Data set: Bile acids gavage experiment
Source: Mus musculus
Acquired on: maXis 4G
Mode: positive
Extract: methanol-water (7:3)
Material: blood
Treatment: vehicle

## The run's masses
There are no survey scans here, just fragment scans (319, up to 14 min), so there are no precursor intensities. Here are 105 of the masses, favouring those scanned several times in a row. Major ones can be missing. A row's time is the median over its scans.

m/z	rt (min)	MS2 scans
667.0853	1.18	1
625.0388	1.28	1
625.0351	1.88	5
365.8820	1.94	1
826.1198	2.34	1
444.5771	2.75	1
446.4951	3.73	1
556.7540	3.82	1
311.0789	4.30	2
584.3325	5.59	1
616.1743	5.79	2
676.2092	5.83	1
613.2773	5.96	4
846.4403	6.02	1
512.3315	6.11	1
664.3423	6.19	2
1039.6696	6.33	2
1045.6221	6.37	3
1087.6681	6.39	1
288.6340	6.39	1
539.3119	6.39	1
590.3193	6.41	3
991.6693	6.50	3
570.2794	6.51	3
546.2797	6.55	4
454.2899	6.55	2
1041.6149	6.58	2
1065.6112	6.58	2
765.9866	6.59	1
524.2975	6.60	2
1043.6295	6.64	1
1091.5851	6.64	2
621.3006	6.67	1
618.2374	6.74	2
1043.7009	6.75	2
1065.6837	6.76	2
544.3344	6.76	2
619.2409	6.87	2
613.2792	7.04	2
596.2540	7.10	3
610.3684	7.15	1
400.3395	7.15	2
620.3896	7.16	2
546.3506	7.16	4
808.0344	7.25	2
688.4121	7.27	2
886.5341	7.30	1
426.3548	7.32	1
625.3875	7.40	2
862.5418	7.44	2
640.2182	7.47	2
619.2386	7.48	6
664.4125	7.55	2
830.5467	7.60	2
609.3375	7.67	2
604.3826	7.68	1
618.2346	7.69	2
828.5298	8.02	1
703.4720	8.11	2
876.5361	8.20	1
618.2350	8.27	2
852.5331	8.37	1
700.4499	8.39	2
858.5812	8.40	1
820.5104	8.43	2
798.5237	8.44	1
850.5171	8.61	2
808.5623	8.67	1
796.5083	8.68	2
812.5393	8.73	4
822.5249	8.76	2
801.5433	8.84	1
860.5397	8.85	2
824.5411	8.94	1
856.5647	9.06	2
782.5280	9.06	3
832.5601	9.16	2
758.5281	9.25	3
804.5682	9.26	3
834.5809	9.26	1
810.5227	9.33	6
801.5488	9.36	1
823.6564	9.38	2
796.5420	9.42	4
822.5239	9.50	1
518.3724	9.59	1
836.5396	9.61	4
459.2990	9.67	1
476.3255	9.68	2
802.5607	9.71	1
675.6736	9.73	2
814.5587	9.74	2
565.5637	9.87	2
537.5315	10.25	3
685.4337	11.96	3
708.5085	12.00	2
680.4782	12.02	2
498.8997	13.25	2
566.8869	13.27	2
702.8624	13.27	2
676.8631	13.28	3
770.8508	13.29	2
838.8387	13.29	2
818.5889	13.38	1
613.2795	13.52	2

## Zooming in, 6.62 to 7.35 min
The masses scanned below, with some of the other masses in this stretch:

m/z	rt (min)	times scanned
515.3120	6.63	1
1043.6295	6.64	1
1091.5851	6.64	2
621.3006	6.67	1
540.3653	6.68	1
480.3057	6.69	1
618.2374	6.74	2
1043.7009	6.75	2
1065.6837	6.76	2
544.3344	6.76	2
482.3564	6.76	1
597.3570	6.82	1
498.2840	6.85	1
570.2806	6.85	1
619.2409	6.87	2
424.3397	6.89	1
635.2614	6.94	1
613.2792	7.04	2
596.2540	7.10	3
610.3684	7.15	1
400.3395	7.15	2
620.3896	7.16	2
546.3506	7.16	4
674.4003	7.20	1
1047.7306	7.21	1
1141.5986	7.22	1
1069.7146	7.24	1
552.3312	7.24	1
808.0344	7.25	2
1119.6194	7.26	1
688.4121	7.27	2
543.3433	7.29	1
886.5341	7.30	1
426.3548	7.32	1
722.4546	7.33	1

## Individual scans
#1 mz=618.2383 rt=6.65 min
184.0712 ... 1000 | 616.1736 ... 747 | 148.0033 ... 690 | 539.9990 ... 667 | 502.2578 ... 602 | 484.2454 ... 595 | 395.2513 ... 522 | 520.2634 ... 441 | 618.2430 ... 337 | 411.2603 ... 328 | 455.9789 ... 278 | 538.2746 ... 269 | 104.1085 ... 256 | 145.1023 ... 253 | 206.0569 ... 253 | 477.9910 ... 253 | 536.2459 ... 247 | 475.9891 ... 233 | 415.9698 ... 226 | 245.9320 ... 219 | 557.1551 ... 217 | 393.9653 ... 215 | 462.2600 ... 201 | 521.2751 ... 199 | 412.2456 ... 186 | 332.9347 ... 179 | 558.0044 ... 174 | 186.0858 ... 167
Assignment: Mass differences fit HPO3 to 538.2746, H3PO4 to 520.2634. Small ions: 145.1023 C11H13+. No formula scored well. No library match.

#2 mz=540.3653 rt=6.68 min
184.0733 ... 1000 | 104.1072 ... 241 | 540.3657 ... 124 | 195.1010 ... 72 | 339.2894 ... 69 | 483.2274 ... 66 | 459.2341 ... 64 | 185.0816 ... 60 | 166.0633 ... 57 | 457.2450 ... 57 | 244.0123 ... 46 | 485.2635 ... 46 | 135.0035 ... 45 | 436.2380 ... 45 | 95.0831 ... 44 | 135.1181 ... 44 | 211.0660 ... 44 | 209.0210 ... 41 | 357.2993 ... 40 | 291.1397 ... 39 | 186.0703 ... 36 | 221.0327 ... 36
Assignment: A weak lead: LPC 18:0;O, C26H54NO8P, [M+H]+. This scan alone may not settle the call. Estimated probability 0.80.
Assigned peaks: m/z 104.1072 C5H14NO+; m/z 135.1181 C10H15+; m/z 166.0633 C5H13NO3P+; m/z 185.0816 C9H13O4+; m/z 195.1010 C11H15O3+; m/z 209.0210 C6H10O6P+; m/z 339.2894 C21H39O3+; m/z 357.2993 C21H41O4+ (loss of C5H14NO4P); m/z 540.3657 C26H55NO8P+ (precursor)

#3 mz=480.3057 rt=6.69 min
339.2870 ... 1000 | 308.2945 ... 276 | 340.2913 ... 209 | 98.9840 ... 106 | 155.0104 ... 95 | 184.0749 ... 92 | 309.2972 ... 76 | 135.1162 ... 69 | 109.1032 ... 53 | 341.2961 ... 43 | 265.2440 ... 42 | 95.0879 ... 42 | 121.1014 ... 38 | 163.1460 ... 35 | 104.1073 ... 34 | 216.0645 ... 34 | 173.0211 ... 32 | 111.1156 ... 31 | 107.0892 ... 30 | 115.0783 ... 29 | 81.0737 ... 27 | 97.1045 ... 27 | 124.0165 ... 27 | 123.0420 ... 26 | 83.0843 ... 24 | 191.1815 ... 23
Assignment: Ion formula C23H47NO7P+; adduct and structure open. This scan alone may not settle the call.

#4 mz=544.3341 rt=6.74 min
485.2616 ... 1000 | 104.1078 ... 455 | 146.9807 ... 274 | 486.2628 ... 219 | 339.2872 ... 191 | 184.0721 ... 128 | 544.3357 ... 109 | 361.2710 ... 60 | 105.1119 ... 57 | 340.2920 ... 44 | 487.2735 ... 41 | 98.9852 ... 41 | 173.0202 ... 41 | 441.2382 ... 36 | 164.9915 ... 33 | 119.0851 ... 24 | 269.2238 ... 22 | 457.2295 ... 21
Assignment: Level 3: C26H52NO7P | [M+Na]+ | LPC 18:1 or isomer. Double-bond position and branching are not determined.
Assigned peaks: m/z 104.1078 C5H14NO+; m/z 339.2872 C19H40NaO3+; m/z 441.2382 C21H39NaO6P+ (loss of C5H13NO); m/z 485.2616 C23H43NaO7P+ (loss of C3H9N); m/z 544.3357 C26H52NNaO7P+ (precursor)

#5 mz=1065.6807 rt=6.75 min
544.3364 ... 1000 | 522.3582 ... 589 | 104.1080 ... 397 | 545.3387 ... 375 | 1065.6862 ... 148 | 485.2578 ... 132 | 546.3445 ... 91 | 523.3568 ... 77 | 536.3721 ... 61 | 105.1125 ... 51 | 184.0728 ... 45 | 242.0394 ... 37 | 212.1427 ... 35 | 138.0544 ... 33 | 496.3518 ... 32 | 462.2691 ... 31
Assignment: Elutes with scan 4, and the two masses fit one molecule, C26H52NO7P, as [M+Na]+ there and [2M+Na]+ here. The ion is then C52H104N2NaO14P2+.

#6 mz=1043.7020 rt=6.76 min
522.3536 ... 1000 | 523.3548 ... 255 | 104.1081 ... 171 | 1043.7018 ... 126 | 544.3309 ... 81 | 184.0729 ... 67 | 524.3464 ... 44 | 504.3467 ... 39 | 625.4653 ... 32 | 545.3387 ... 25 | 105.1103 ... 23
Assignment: Elutes with scan 4, and together they fit one molecule, C26H52NO7P, as [M+Na]+ there and [2M+H]+ here. The ion is then C52H105N2O14P2+.

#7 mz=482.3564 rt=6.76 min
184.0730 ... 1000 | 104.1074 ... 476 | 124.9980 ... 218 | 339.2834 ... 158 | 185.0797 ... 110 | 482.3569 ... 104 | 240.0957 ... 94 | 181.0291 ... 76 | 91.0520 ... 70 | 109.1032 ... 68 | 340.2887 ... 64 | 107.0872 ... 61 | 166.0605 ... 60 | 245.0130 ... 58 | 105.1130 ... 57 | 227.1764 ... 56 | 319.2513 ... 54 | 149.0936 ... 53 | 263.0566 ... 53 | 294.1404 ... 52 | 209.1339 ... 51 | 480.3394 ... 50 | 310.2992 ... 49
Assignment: Likely the lipid LPC O-16:0 (C24H52NO6P, [M+H]+). Estimated probability 0.73.
Assigned peaks: m/z 104.1074 C5H14NO+; m/z 209.1339 C16H17+; m/z 482.3569 C24H53NO6P+ (precursor)

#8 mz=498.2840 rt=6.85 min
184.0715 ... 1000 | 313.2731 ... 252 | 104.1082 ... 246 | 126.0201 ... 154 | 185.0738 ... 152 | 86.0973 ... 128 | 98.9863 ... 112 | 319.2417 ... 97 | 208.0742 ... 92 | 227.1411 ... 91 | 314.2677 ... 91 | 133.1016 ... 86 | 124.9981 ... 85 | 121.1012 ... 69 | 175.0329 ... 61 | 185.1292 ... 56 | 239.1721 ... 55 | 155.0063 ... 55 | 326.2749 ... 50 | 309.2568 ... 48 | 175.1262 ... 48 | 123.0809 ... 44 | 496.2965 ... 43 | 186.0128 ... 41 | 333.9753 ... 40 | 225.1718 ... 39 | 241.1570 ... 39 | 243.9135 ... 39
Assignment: Ion formula probably C22H45NO9P+. This scan alone may not settle the call.

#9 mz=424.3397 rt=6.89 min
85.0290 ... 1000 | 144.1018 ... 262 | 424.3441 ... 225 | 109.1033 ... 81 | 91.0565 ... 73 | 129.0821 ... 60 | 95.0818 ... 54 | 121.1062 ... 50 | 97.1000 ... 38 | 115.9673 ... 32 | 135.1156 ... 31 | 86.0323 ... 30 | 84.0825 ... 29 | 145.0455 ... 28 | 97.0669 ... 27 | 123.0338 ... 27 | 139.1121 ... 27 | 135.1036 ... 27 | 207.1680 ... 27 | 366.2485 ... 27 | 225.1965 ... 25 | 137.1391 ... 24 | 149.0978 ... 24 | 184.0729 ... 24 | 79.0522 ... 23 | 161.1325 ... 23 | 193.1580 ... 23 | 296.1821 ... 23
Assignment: Ion formula C25H46NO4+; adduct and structure open. Estimated probability 0.98. Likely class: Fatty Acyls. This scan alone may not settle the call.
Assigned peaks: m/z 85.0290 C4H5O2+; m/z 144.1018 C7H14NO2+; m/z 424.3441 C25H46NO4+ (precursor)

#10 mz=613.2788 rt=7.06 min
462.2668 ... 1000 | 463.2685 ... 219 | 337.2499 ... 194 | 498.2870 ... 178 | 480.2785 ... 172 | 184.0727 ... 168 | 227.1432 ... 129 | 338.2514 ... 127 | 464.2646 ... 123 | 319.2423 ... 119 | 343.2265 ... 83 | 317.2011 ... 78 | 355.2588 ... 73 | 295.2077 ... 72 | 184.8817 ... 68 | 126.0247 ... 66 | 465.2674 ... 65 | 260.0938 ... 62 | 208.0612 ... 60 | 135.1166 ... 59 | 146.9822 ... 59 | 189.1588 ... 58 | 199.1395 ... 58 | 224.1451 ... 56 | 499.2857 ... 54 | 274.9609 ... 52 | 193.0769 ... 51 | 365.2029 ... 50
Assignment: Ion formula probably C26H49N2O10S2+. Estimated probability 0.58. Likely class: Steroids and steroid derivatives.
Structure candidates for C26H45NO10S2 [M+NH4]+, most likely first: CC(CCC(=O)NCCS(=O)(=O)O)C1CCC2C3C(OS(=O)(=O)O)CC4CC(O)CCC4(C)C3CC(O)C12C 0.14; 3-Sulfocholyltaurine, CC(CCC(=O)NCCS(=O)(=O)O)C1CCC2C3C(O)CC4CC(OS(=O)(=O)O)CCC4(C)C3CC(O)C12C 0.10; CC(CCC(=O)NCCS(=O)(=O)O)C1CCC2C3C(OS(=O)(=O)O)C(O)C4CC(O)CCC4(C)C3CCC12C 0.07; not listed 0.69
Assigned peaks: m/z 135.1166 C10H15+; m/z 189.1588 C9H21N2O2+; m/z 193.0769 C13H9N2+; m/z 208.0612 C10H10NO4+; m/z 224.1451 C16H18N+; m/z 227.1432 C16H19O+; m/z 317.2011 C22H25N2+; m/z 338.2514 C20H36NOS+; m/z 343.2265 C18H35N2S2+; m/z 355.2588 C19H35N2O4+; m/z 464.2646 C25H38NO7+

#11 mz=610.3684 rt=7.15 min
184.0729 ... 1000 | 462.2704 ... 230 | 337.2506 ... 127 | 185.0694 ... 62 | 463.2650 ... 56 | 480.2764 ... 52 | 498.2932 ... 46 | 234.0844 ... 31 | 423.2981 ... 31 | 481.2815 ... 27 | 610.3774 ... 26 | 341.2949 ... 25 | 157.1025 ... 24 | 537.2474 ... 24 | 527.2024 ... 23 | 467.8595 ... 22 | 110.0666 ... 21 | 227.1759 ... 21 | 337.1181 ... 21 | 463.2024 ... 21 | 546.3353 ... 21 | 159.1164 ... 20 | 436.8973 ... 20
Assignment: Likely formula C29H56NO10P ([M+H]+, ion C29H57NO10P+). Estimated probability 0.92. Likely class: Glycerophospholipids.
Assigned peaks: m/z 337.2506 C17H38O4P+; m/z 480.2764 C22H43NO8P+ (loss of C7H14O2); m/z 610.3774 C29H57NO10P+ (precursor)

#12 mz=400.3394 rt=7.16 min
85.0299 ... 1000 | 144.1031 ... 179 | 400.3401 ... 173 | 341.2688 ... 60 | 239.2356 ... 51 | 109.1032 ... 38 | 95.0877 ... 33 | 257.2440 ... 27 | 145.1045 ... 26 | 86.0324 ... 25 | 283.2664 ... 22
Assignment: CAR 16:0, C23H45NO4, [M+H]+ (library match). (acylcarnitine).
Assigned peaks: m/z 144.1031 C7H14NO2+; m/z 239.2356 C16H31O+ (loss of C7H15NO3); m/z 341.2688 C20H37O4+ (loss of C3H9N); m/z 400.3401 C23H46NO4+ (precursor)

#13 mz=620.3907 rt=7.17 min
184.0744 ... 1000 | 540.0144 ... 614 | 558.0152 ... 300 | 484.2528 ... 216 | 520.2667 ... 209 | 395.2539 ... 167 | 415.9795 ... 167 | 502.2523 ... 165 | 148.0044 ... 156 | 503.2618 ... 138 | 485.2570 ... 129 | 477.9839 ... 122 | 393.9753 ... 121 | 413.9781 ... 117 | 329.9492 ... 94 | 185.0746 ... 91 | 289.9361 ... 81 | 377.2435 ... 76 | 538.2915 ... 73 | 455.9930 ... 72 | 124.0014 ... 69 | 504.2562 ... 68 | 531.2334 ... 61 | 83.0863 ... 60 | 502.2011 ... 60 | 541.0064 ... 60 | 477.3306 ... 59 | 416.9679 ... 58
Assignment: Ion formula probably C31H59NO9P+. Much of the strong signal is not assigned to this ion.

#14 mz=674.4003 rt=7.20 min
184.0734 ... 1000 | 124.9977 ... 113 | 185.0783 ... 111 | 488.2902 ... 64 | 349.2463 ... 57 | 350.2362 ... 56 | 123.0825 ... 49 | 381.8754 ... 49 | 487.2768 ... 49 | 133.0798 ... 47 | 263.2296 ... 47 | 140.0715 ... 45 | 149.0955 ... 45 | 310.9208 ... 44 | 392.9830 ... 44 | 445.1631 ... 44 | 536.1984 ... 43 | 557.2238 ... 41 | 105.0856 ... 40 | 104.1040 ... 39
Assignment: Ion formula probably C32H62NNaO10P+. This scan alone may not settle the call. Estimated probability 0.52.
Assigned peaks: m/z 140.0715 C7H10NO2+; m/z 149.0955 C10H13O+; m/z 445.1631 C18H31NaO9P+

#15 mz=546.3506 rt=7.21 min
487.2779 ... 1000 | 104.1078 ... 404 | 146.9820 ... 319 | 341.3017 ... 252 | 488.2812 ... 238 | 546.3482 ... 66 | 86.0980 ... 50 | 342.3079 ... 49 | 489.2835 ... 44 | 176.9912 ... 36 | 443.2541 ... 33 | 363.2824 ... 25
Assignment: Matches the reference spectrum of LPC 18:0: C26H54NO7P, ion [M+Na]+.
Assigned peaks: m/z 104.1078 C5H14NO+; m/z 146.9820 C2H5NaO4P+; m/z 487.2779 C23H45NaO7P+ (loss of C3H9N); m/z 546.3482 C26H54NNaO7P+ (precursor)

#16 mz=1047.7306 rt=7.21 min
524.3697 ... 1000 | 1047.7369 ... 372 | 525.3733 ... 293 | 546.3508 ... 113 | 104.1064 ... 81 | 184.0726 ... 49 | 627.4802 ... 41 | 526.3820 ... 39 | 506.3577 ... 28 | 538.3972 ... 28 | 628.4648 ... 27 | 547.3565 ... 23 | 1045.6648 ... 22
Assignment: Comes out with scan 15, and together they fit one molecule, C26H54NO7P, as [M+Na]+ there and [2M+H]+ here. So this ion is probably C52H109N2O14P2+.

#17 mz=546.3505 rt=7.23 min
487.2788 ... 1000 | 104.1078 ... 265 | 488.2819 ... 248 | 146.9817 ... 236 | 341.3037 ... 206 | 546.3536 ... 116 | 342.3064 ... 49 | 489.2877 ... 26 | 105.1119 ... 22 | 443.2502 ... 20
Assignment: Lipid LPC 18:0 (C26H54NO7P, [M+Na]+), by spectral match.
Assigned peaks: m/z 104.1078 C5H14NO+; m/z 146.9817 C2H5NaO4P+; m/z 341.3037 C21H41O3+; m/z 487.2788 C23H45NaO7P+ (loss of C3H9N); m/z 546.3536 C26H54NNaO7P+ (precursor)

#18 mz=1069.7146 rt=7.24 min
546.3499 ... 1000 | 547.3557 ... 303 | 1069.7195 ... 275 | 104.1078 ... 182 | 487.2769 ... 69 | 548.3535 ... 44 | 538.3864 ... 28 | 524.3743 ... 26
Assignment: Elutes with scan 15, and together they fit one molecule, C26H54NO7P, as [M+Na]+ there and [2M+Na]+ here. The ion is then C52H108N2NaO14P2+.

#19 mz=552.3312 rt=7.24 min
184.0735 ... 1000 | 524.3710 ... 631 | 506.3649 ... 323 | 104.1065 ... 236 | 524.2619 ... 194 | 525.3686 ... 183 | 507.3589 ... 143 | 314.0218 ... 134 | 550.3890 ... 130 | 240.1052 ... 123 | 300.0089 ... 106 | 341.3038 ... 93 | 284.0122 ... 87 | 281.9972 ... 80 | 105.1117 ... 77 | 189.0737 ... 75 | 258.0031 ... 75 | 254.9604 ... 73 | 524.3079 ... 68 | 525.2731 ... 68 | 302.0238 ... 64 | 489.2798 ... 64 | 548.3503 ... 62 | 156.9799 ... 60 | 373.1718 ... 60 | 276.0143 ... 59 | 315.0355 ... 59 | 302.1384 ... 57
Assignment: Ion formula probably C26H51NO9P+. This scan alone may not settle the call. Much of the strong signal is not assigned to this ion.

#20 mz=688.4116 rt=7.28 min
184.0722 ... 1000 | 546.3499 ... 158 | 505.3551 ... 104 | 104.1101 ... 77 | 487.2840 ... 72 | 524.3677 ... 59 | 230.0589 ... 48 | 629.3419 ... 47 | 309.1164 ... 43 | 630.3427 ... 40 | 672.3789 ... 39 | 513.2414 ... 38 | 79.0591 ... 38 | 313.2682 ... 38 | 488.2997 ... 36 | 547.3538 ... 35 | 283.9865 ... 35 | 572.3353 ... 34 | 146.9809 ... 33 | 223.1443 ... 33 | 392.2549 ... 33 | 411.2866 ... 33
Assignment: Ion formula C33H64NNaO10P+; adduct and structure open. Estimated probability 0.90. Likely class: Glycerophospholipids. Another ion of the same compound would help confirm this.
Assigned peaks: m/z 546.3499 C26H54NNaO7P+ (loss of C7H10O3); m/z 629.3419 C30H55NaO10P+ (loss of C3H9N)

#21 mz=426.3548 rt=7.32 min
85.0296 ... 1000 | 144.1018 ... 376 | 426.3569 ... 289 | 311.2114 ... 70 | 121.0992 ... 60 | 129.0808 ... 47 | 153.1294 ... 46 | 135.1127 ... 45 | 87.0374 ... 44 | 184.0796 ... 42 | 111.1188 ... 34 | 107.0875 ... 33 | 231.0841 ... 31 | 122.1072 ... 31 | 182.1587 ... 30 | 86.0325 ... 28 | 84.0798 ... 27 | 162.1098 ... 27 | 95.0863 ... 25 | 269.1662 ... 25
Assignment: Ion formula C25H48NO4+; adduct and structure open. Estimated probability 0.98. Likely class: Fatty Acyls. This scan alone may not settle the call.
Assigned peaks: m/z 85.0296 C4H5O2+; m/z 144.1018 C7H14NO2+; m/z 426.3569 C25H48NO4+ (precursor)

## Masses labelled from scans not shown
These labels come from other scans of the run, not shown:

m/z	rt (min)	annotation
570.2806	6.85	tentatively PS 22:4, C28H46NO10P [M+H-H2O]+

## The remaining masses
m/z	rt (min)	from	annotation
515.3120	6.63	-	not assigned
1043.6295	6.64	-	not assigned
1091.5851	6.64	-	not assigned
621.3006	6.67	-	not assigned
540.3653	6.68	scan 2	tentatively LPC 18:0;O, C26H54NO8P [M+H]+
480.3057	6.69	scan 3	probably C23H47NO7P+
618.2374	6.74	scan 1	not assigned
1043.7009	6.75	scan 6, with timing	probably [2M+H]+ of the molecule that gives 544.3344 (tentatively LPC 18:1 or an isomer)
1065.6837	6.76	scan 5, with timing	probably [2M+Na]+ of the molecule that gives 544.3344 (tentatively LPC 18:1 or an isomer)
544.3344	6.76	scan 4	tentatively LPC 18:1 or an isomer, C26H52NO7P [M+Na]+
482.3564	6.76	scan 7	likely LPC O-16:0, C24H52NO6P [M+H]+
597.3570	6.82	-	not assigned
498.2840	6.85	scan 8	tentatively C22H45NO9P+
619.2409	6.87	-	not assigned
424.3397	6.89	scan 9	probably C25H46NO4+
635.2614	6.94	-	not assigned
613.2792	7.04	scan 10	tentatively C26H49N2O10S2+
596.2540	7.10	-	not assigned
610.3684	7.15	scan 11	probably C29H56NO10P [M+H]+
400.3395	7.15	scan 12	putatively CAR 16:0, C23H45NO4 [M+H]+
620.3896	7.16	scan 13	tentatively C31H59NO9P+ (the spectrum may be mixed)
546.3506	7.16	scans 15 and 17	putatively LPC 18:0, C26H54NO7P [M+Na]+
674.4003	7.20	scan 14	tentatively C32H62NNaO10P+
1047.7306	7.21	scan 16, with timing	probably [2M+H]+ of the molecule that gives 546.3506 (putatively LPC 18:0)
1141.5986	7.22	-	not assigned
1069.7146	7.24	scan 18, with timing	probably [2M+Na]+ of the molecule that gives 546.3506 (putatively LPC 18:0)
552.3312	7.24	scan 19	tentatively C26H51NO9P+ (the spectrum may be mixed)
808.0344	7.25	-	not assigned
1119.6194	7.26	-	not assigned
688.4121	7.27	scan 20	probably C33H64NNaO10P+
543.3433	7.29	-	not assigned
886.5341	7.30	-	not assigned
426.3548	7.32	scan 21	probably C25H48NO4+
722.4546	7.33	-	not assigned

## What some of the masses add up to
- At 6.76 min, 3 masses probably come from one molecule, tentatively LPC 18:1 or an isomer (C26H52NO7P): 544.3344 [M+Na]+, 1043.7009 [2M+H]+ and 1065.6837 [2M+Na]+.
- At 7.16 min, 3 masses probably come from one molecule, putatively LPC 18:0 (C26H54NO7P): 546.3506 [M+Na]+, 1047.7306 [2M+H]+ and 1069.7146 [2M+Na]+.